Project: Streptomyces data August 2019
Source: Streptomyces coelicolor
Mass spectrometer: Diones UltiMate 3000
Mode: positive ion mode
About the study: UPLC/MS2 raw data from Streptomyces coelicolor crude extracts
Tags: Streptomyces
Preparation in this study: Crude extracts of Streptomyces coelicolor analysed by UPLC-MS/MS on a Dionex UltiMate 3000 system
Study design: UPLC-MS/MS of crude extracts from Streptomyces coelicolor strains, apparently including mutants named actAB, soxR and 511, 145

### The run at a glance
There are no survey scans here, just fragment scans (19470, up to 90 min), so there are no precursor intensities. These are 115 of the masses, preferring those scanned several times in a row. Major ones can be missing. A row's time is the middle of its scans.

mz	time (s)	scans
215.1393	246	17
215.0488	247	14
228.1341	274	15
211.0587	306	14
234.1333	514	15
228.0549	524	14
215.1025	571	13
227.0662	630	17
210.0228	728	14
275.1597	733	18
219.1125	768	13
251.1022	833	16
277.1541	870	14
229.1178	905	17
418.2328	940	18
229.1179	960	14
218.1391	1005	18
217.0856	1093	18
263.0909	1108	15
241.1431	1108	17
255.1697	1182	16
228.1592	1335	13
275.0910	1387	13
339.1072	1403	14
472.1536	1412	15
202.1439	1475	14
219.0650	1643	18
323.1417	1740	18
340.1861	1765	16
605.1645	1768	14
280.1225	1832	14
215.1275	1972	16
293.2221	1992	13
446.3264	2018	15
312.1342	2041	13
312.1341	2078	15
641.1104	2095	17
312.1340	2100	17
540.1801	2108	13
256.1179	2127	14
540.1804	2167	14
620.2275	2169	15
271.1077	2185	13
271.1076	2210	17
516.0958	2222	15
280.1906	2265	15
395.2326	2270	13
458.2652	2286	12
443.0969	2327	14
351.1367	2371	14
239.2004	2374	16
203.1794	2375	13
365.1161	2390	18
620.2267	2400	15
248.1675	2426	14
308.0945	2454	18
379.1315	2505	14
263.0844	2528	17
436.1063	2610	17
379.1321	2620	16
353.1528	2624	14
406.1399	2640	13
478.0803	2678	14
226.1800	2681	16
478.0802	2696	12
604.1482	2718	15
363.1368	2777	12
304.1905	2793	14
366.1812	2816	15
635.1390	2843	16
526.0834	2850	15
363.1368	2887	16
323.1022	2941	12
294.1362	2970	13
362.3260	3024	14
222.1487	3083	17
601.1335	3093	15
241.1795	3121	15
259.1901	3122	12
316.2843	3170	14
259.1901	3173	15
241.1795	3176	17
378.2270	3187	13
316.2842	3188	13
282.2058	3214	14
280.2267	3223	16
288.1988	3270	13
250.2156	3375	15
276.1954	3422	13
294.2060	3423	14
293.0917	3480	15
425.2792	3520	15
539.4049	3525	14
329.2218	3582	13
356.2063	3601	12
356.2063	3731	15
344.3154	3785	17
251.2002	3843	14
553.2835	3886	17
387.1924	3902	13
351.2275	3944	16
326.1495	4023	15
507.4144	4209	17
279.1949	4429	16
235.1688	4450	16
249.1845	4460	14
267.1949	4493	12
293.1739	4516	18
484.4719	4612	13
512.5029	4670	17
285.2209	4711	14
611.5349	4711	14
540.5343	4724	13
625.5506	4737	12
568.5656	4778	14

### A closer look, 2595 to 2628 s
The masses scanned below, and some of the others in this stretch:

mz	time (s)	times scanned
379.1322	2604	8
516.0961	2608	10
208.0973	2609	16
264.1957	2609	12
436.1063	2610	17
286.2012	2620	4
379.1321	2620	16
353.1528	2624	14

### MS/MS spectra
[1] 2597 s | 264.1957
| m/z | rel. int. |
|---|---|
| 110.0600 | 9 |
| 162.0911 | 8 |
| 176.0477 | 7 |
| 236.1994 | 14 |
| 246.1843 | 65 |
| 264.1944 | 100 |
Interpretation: Ion C16H26NO2+, likely [M+H]+ of C16H25NO2; structure open.
Annotated peaks:
- 110.0600 = C6H8NO+
- 162.0911 = C10H12NO+
- 236.1994 = C15H26NO+ (CO lost)
- 246.1843 = C16H24NO+ (H2O lost)
- 264.1944 = C16H26NO2+ precursor

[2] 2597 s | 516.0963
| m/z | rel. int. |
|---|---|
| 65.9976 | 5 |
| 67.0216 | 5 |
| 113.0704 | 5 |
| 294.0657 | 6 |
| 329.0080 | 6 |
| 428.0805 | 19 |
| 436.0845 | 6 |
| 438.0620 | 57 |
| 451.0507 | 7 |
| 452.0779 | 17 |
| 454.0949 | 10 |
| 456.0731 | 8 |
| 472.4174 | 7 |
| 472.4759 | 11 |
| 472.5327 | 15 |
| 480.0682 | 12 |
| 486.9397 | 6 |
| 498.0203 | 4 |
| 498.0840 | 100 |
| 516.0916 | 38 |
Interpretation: The ion is best explained as C23H12F2N9O4+.
Annotated peaks:
- 454.0949 = C22H10F2N9O+ (CH2O3 lost)
- 498.0840 = C23H10F2N9O3+ (H2O lost)
- 516.0916 = C23H12F2N9O4+ precursor

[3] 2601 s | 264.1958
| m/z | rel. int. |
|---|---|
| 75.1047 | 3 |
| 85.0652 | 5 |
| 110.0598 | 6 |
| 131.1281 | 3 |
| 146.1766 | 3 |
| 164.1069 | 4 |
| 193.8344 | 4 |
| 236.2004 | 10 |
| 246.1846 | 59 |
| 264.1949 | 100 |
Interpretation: Ion C16H26NO2+, likely [M+H]+ of C16H25NO2; structure open.
Annotated peaks:
- 85.0652 = C5H9O+
- 110.0598 = C6H8NO+
- 164.1069 = C10H14NO+
- 236.2004 = C15H26NO+ (CO lost)
- 246.1846 = C16H24NO+ (H2O lost)
- 264.1949 = C16H26NO2+ precursor

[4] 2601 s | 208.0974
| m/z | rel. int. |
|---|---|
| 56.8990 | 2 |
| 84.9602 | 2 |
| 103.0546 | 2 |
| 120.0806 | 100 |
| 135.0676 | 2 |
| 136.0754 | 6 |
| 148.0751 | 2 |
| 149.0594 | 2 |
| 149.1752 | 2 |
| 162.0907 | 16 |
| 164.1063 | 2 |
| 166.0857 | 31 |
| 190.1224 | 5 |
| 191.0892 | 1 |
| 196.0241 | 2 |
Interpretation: N-acetylphenylalanine, C11H13NO3, [M+H]+, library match (level 2). SMILES CC(=O)NC(Cc1ccccc1)C(=O)O. Compound class: Organic acids and derivatives / Carboxylic acids and derivatives.
Annotated peaks:
- 103.0546 = C8H7+
- 120.0806 = C8H10N+ phenylalanine immonium
- 149.0594 = C9H9O2+ (*C(Cc1ccccc1)C(=O)O)
- 162.0907 = C10H12NO+ (CH2O2 lost)
- 166.0857 = C9H12NO2+ (C2H2O lost)

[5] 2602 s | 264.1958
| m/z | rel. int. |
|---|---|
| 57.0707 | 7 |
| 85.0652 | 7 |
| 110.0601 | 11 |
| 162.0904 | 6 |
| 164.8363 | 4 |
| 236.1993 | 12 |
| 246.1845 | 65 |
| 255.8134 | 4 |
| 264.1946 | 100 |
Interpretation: Ion C16H26NO2+, likely [M+H]+ of C16H25NO2; structure open.
Annotated peaks:
- 57.0707 = C4H9+
- 85.0652 = C5H9O+
- 110.0601 = C6H8NO+
- 162.0904 = C10H12NO+
- 236.1993 = C15H26NO+ (CO lost)
- 246.1845 = C16H24NO+ (H2O lost)
- 264.1946 = C16H26NO2+ precursor

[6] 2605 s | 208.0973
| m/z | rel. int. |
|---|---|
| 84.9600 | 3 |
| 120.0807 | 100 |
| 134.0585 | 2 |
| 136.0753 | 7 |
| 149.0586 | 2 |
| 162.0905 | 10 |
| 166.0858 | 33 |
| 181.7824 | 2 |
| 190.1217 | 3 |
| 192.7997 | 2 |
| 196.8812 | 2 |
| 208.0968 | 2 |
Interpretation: C11H13NO3, seen as [M+H]+. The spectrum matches N-acetylphenylalanine, O=C(O)C(Cc1ccccc1)NC(C)=O (MSI level 2).
Annotated peaks:
- 120.0807 = C8H10N+ phenylalanine immonium
- 149.0586 = C9H9O2+ (*C(Cc1ccccc1)C(=O)O)
- 162.0905 = C10H12NO+ (CH2O2 lost)
- 166.0858 = C9H12NO2+ (C2H2O lost)
- 208.0968 = C11H14NO3+ precursor

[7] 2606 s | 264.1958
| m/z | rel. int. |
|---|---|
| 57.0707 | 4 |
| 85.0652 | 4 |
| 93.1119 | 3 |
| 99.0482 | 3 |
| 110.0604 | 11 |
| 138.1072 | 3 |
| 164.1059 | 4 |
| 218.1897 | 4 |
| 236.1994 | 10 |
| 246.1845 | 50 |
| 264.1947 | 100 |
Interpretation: Ion C16H26NO2+, likely [M+H]+ of C16H25NO2; structure open.
Possible structures for C16H25NO2 [M+H]+ (probability):
- CC(=CC(=O)CC(C)C)CCCC1=CCN(C)C1=O (in silico), p=14%
- 3-undec-10-enoyl-3,4-dihydro-1H-pyridin-2-one, C=CCCCCCCCCC(=O)C1CC=CNC1=O, p=4%
- not listed, p=82%
Annotated peaks:
- 57.0707 = C4H9+
- 85.0652 = C5H9O+
- 110.0604 = C6H8NO+
- 164.1059 = C10H14NO+
- 218.1897 = C15H24N+ (CH2O2 lost)
- 236.1994 = C15H26NO+ (CO lost)
- 246.1845 = C16H24NO+ (H2O lost)
- 264.1947 = C16H26NO2+ precursor

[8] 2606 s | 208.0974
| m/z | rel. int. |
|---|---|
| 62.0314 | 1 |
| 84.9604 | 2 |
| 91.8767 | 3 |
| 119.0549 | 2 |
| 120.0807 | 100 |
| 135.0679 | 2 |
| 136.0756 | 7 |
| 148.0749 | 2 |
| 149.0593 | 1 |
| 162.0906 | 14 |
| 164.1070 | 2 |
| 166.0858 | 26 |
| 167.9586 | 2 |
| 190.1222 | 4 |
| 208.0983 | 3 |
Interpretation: C11H13NO3, seen as [M+H]+. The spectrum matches N-acetylphenylalanine, CC(=O)NC(Cc1ccccc1)C(=O)O (MSI level 2).
Annotated peaks:
- 120.0807 = C8H10N+ phenylalanine immonium
- 149.0593 = C9H9O2+ (*C(Cc1ccccc1)C(=O)O)
- 162.0906 = C10H12NO+ (CH2O2 lost)
- 166.0858 = C9H12NO2+ (C2H2O lost)
- 208.0983 = C11H14NO3+ precursor

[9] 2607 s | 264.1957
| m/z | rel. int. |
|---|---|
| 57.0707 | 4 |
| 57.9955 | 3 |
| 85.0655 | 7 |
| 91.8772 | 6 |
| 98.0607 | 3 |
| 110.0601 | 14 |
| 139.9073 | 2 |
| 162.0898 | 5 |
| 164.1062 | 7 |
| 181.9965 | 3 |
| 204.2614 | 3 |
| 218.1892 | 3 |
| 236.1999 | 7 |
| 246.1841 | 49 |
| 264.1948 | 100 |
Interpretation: Ion C16H26NO2+, likely [M+H]+ of C16H25NO2; structure open.
Possible structures for C16H25NO2 [M+H]+ (probability):
- CC(=CC(=O)CC(C)C)CCCC1=CCN(C)C1=O (in silico), p=14%
- 3-undec-10-enoyl-3,4-dihydro-1H-pyridin-2-one, C=CCCCCCCCCC(=O)C1CC=CNC1=O, p=4%
- not listed, p=82%
Annotated peaks:
- 57.0707 = C4H9+
- 85.0655 = C5H9O+
- 98.0607 = C5H8NO+
- 110.0601 = C6H8NO+
- 162.0898 = C10H12NO+
- 164.1062 = C10H14NO+
- 218.1892 = C15H24N+ (CH2O2 lost)
- 236.1999 = C15H26NO+ (CO lost)
- 246.1841 = C16H24NO+ (H2O lost)
- 264.1948 = C16H26NO2+ precursor

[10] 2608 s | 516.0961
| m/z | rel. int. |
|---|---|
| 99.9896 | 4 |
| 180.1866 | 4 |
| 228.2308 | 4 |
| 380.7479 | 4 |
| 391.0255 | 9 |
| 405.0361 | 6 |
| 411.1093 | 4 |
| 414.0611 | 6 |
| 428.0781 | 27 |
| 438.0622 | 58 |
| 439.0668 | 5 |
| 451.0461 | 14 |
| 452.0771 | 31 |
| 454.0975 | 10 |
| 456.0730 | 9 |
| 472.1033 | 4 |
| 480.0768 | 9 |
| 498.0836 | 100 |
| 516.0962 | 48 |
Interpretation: Precursor loses H2O to 498.0836, CH2O2 + H2O to 452.0771.

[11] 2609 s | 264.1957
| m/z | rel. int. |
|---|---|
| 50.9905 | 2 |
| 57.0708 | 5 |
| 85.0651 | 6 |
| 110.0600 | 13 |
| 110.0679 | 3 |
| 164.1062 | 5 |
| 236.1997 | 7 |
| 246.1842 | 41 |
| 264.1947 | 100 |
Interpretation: Ion C16H26NO2+, likely [M+H]+ of C16H25NO2; structure open.
Possible structures for C16H25NO2 [M+H]+ (probability):
- CC(=CC(=O)CC(C)C)CCCC1=CCN(C)C1=O (in silico), p=14%
- 3-undec-10-enoyl-3,4-dihydro-1H-pyridin-2-one, C=CCCCCCCCCC(=O)C1CC=CNC1=O, p=4%
- not listed, p=82%
Annotated peaks:
- 57.0708 = C4H9+
- 85.0651 = C5H9O+
- 110.0600 = C6H8NO+
- 164.1062 = C10H14NO+
- 236.1997 = C15H26NO+ (CO lost)
- 246.1842 = C16H24NO+ (H2O lost)
- 264.1947 = C16H26NO2+ precursor

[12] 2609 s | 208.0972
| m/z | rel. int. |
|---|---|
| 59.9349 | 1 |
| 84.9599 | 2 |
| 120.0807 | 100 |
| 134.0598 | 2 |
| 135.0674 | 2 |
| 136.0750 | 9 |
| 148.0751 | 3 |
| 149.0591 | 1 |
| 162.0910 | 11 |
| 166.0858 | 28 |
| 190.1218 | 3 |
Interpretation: Putatively N-acetylphenylalanine (C11H13NO3, [M+H]+): CC(=O)NC(Cc1ccccc1)C(=O)O. Class: Organic acids and derivatives / Carboxylic acids and derivatives.
Annotated peaks:
- 120.0807 = C8H10N+ phenylalanine immonium
- 149.0591 = C9H9O2+ (*C(Cc1ccccc1)C(=O)O)
- 162.0910 = C10H12NO+ (CH2O2 lost)
- 166.0858 = C9H12NO2+ (C2H2O lost)

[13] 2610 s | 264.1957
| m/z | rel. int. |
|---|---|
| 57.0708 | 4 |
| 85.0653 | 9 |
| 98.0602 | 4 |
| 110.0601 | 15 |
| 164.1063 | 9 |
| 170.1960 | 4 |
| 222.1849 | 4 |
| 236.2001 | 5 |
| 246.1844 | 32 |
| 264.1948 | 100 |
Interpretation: Ion C16H26NO2+, likely [M+H]+ of C16H25NO2; structure open.
Possible structures for C16H25NO2 [M+H]+ (probability):
- CC(=CC(=O)CC(C)C)CCCC1=CCN(C)C1=O (in silico), p=14%
- 3-undec-10-enoyl-3,4-dihydro-1H-pyridin-2-one, C=CCCCCCCCCC(=O)C1CC=CNC1=O, p=4%
- not listed, p=82%
Annotated peaks:
- 57.0708 = C4H9+
- 85.0653 = C5H9O+
- 98.0602 = C5H8NO+
- 110.0601 = C6H8NO+
- 164.1063 = C10H14NO+
- 222.1849 = C14H24NO+ (C2H2O lost)
- 236.2001 = C15H26NO+ (CO lost)
- 246.1844 = C16H24NO+ (H2O lost)
- 264.1948 = C16H26NO2+ precursor

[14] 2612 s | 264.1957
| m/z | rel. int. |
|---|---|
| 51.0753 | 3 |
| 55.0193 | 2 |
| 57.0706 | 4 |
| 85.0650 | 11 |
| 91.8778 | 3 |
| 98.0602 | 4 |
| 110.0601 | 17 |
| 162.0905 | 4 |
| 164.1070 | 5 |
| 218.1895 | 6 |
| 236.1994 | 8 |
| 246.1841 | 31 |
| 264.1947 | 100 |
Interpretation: Ion C16H26NO2+, likely [M+H]+ of C16H25NO2; structure open.
Possible structures for C16H25NO2 [M+H]+ (probability):
- CC(=CC(=O)CC(C)C)CCCC1=CCN(C)C1=O (in silico), p=14%
- 3-undec-10-enoyl-3,4-dihydro-1H-pyridin-2-one, C=CCCCCCCCCC(=O)C1CC=CNC1=O, p=4%
- not listed, p=82%
Annotated peaks:
- 57.0706 = C4H9+
- 85.0650 = C5H9O+
- 98.0602 = C5H8NO+
- 110.0601 = C6H8NO+
- 162.0905 = C10H12NO+
- 164.1070 = C10H14NO+
- 218.1895 = C15H24N+ (CH2O2 lost)
- 236.1994 = C15H26NO+ (CO lost)
- 246.1841 = C16H24NO+ (H2O lost)
- 264.1947 = C16H26NO2+ precursor

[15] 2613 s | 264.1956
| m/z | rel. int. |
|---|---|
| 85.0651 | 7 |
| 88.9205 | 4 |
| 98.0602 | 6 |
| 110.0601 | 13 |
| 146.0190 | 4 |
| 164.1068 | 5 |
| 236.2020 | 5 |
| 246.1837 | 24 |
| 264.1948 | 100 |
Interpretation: Ion C16H26NO2+, likely [M+H]+ of C16H25NO2; structure open.
Possible structures for C16H25NO2 [M+H]+ (probability):
- CC(=CC(=O)CC(C)C)CCCC1=CCN(C)C1=O (in silico), p=14%
- 3-undec-10-enoyl-3,4-dihydro-1H-pyridin-2-one, C=CCCCCCCCCC(=O)C1CC=CNC1=O, p=4%
- not listed, p=82%
Annotated peaks:
- 85.0651 = C5H9O+
- 98.0602 = C5H8NO+
- 110.0601 = C6H8NO+
- 164.1068 = C10H14NO+
- 246.1837 = C16H24NO+ (H2O lost)
- 264.1948 = C16H26NO2+ precursor

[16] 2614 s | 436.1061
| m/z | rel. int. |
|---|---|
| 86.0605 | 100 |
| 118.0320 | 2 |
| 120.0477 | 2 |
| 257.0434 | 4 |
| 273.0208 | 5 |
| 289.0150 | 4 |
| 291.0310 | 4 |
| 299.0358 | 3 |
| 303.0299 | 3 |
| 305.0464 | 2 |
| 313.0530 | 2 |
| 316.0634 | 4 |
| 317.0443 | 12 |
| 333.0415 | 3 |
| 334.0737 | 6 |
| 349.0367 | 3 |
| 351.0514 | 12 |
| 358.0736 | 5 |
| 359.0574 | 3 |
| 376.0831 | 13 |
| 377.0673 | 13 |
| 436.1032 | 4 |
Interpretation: Ion formula probably C20H22NO8S+.
Annotated peaks:
- 86.0605 = C4H8NO+
- 257.0434 = C14H9O5+
- 273.0208 = C14H9O4S+
- 316.0634 = C16H14NO4S+
- 334.0737 = C16H16NO5S+
- 351.0514 = C16H15O7S+ (C4H7NO lost)
- 358.0736 = C18H16NO5S+ (C2H6O3 lost)
- 376.0831 = C18H18NO6S+ (C2H4O2 lost)
- 377.0673 = C18H17O7S+ (C2H5NO lost)
- 436.1032 = C20H22NO8S+ precursor

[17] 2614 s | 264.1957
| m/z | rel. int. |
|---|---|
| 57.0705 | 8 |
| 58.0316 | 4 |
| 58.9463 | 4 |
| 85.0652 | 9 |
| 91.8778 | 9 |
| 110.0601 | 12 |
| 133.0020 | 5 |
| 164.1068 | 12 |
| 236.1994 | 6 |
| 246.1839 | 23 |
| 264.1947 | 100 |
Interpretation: Ion C16H26NO2+, likely [M+H]+ of C16H25NO2; structure open.
Possible structures for C16H25NO2 [M+H]+ (probability):
- CC(=CC(=O)CC(C)C)CCCC1=CCN(C)C1=O (in silico), p=14%
- 3-undec-10-enoyl-3,4-dihydro-1H-pyridin-2-one, C=CCCCCCCCCC(=O)C1CC=CNC1=O, p=4%
- not listed, p=82%
Annotated peaks:
- 57.0705 = C4H9+
- 85.0652 = C5H9O+
- 110.0601 = C6H8NO+
- 164.1068 = C10H14NO+
- 236.1994 = C15H26NO+ (CO lost)
- 246.1839 = C16H24NO+ (H2O lost)
- 264.1947 = C16H26NO2+ precursor

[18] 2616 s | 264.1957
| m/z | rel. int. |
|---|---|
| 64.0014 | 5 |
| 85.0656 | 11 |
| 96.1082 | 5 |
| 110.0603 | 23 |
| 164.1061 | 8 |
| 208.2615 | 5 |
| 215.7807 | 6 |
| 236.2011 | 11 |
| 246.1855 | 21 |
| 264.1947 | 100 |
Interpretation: Ion C16H26NO2+, likely [M+H]+ of C16H25NO2; structure open.
Possible structures for C16H25NO2 [M+H]+ (probability):
- CC(=CC(=O)CC(C)C)CCCC1=CCN(C)C1=O (in silico), p=14%
- 3-undec-10-enoyl-3,4-dihydro-1H-pyridin-2-one, C=CCCCCCCCCC(=O)C1CC=CNC1=O, p=4%
- not listed, p=82%
Annotated peaks:
- 85.0656 = C5H9O+
- 110.0603 = C6H8NO+
- 164.1061 = C10H14NO+
- 236.2011 = C15H26NO+ (CO lost)
- 246.1855 = C16H24NO+ (H2O lost)
- 264.1947 = C16H26NO2+ precursor

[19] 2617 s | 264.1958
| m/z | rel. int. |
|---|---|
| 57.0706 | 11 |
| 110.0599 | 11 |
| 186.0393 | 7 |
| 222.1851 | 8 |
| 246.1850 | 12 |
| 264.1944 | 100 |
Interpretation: Ion C16H26NO2+, likely [M+H]+ of C16H25NO2; structure open.
Possible structures for C16H25NO2 [M+H]+ (probability):
- N-(4-ethoxyphenyl)octanamide, CCCCCCCC(=O)Nc1ccc(OCC)cc1, p=37%
- N-(2-octoxyphenyl)acetamide, CCCCCCCCOc1ccccc1NC(C)=O, p=10%
- N-(4-octoxyphenyl)acetamide, CCCCCCCCOc1ccc(NC(C)=O)cc1, p=5%
- not listed, p=48%
Annotated peaks:
- 57.0706 = C4H9+
- 110.0599 = C6H8NO+
- 222.1851 = C14H24NO+ (C2H2O lost)
- 246.1850 = C16H24NO+ (H2O lost)
- 264.1944 = C16H26NO2+ precursor

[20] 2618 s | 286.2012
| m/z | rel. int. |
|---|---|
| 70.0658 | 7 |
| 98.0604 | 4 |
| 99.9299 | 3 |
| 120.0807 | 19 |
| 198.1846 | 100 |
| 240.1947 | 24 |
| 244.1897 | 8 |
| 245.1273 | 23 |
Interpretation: Ion formula probably C15H28NO4+.
Annotated peaks:
- 70.0658 = C4H8N+
- 120.0807 = C8H10N+
- 198.1846 = C12H24NO+ (C3H4O3 lost)
- 240.1947 = C14H26NO2+ (CH2O2 lost)
- 244.1897 = C13H26NO3+ (C2H2O lost)

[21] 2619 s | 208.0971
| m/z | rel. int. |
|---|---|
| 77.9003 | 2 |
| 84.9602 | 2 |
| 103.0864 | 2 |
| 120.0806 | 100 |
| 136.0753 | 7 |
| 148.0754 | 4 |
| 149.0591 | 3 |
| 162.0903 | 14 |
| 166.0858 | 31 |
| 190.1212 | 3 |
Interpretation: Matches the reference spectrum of N-acetylphenylalanine. Formula C11H13NO3, ion [M+H]+, structure CC(=O)NC(Cc1ccccc1)C(=O)O.
Annotated peaks:
- 120.0806 = C8H10N+ phenylalanine immonium
- 149.0591 = C9H9O2+ (*C(Cc1ccccc1)C(=O)O)
- 162.0903 = C10H12NO+ (CH2O2 lost)
- 166.0858 = C9H12NO2+ (C2H2O lost)

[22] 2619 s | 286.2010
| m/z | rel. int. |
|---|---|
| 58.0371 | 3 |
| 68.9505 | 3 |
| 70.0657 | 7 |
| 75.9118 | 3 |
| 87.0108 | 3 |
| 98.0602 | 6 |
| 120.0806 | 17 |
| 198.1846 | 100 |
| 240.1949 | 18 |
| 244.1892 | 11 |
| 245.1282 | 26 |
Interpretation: Ion formula probably C15H28NO4+. Likely class: Carboxylic acids and derivatives.
Annotated peaks:
- 70.0657 = C4H8N+
- 98.0602 = C5H8NO+
- 120.0806 = C8H10N+
- 198.1846 = C12H24NO+ (C3H4O3 lost)
- 240.1949 = C14H26NO2+ (CH2O2 lost)
- 244.1892 = C13H26NO3+ (C2H2O lost)

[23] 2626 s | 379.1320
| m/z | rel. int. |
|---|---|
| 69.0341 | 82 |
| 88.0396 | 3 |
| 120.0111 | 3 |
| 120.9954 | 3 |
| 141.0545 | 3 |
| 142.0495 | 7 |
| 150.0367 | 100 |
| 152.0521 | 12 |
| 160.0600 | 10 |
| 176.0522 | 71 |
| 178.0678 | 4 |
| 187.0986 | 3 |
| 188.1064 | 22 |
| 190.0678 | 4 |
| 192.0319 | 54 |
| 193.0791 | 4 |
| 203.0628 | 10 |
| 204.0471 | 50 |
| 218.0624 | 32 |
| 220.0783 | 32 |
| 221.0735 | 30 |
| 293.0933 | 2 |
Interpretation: Ion formula probably C18H23N2O5S+.
Annotated peaks:
- 69.0341 = C4H5O+
- 142.0495 = C6H8NO3+
- 150.0367 = C8H8NS+
- 152.0521 = C8H10NS+
- 160.0600 = C6H10NO4+
- 176.0522 = C10H10NS+
- 188.1064 = C12H14NO+
- 190.0678 = C11H12NS+
- 192.0319 = C6H10NO4S+
- 193.0791 = C10H13N2S+
- 203.0628 = C11H11N2S+
- 204.0471 = C11H10NOS+
- 218.0624 = C12H12NOS+
- 220.0783 = C12H14NOS+
- 221.0735 = C11H13N2OS+

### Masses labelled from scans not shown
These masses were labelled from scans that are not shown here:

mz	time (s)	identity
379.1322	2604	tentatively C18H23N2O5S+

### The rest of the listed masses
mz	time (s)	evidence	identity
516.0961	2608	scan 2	C23H12F2N9O4+
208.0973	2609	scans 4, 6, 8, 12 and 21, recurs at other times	putatively N-acetylphenylalanine, C11H13NO3 [M+H]+ (perhaps background, or a peak's tail)
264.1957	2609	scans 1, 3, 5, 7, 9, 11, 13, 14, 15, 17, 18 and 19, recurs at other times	probably C16H25NO2 [M+H]+ (perhaps background, or a peak's tail)
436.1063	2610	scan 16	tentatively C20H22NO8S+
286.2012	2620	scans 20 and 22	tentatively C15H28NO4+
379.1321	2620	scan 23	tentatively C18H23N2O5S+
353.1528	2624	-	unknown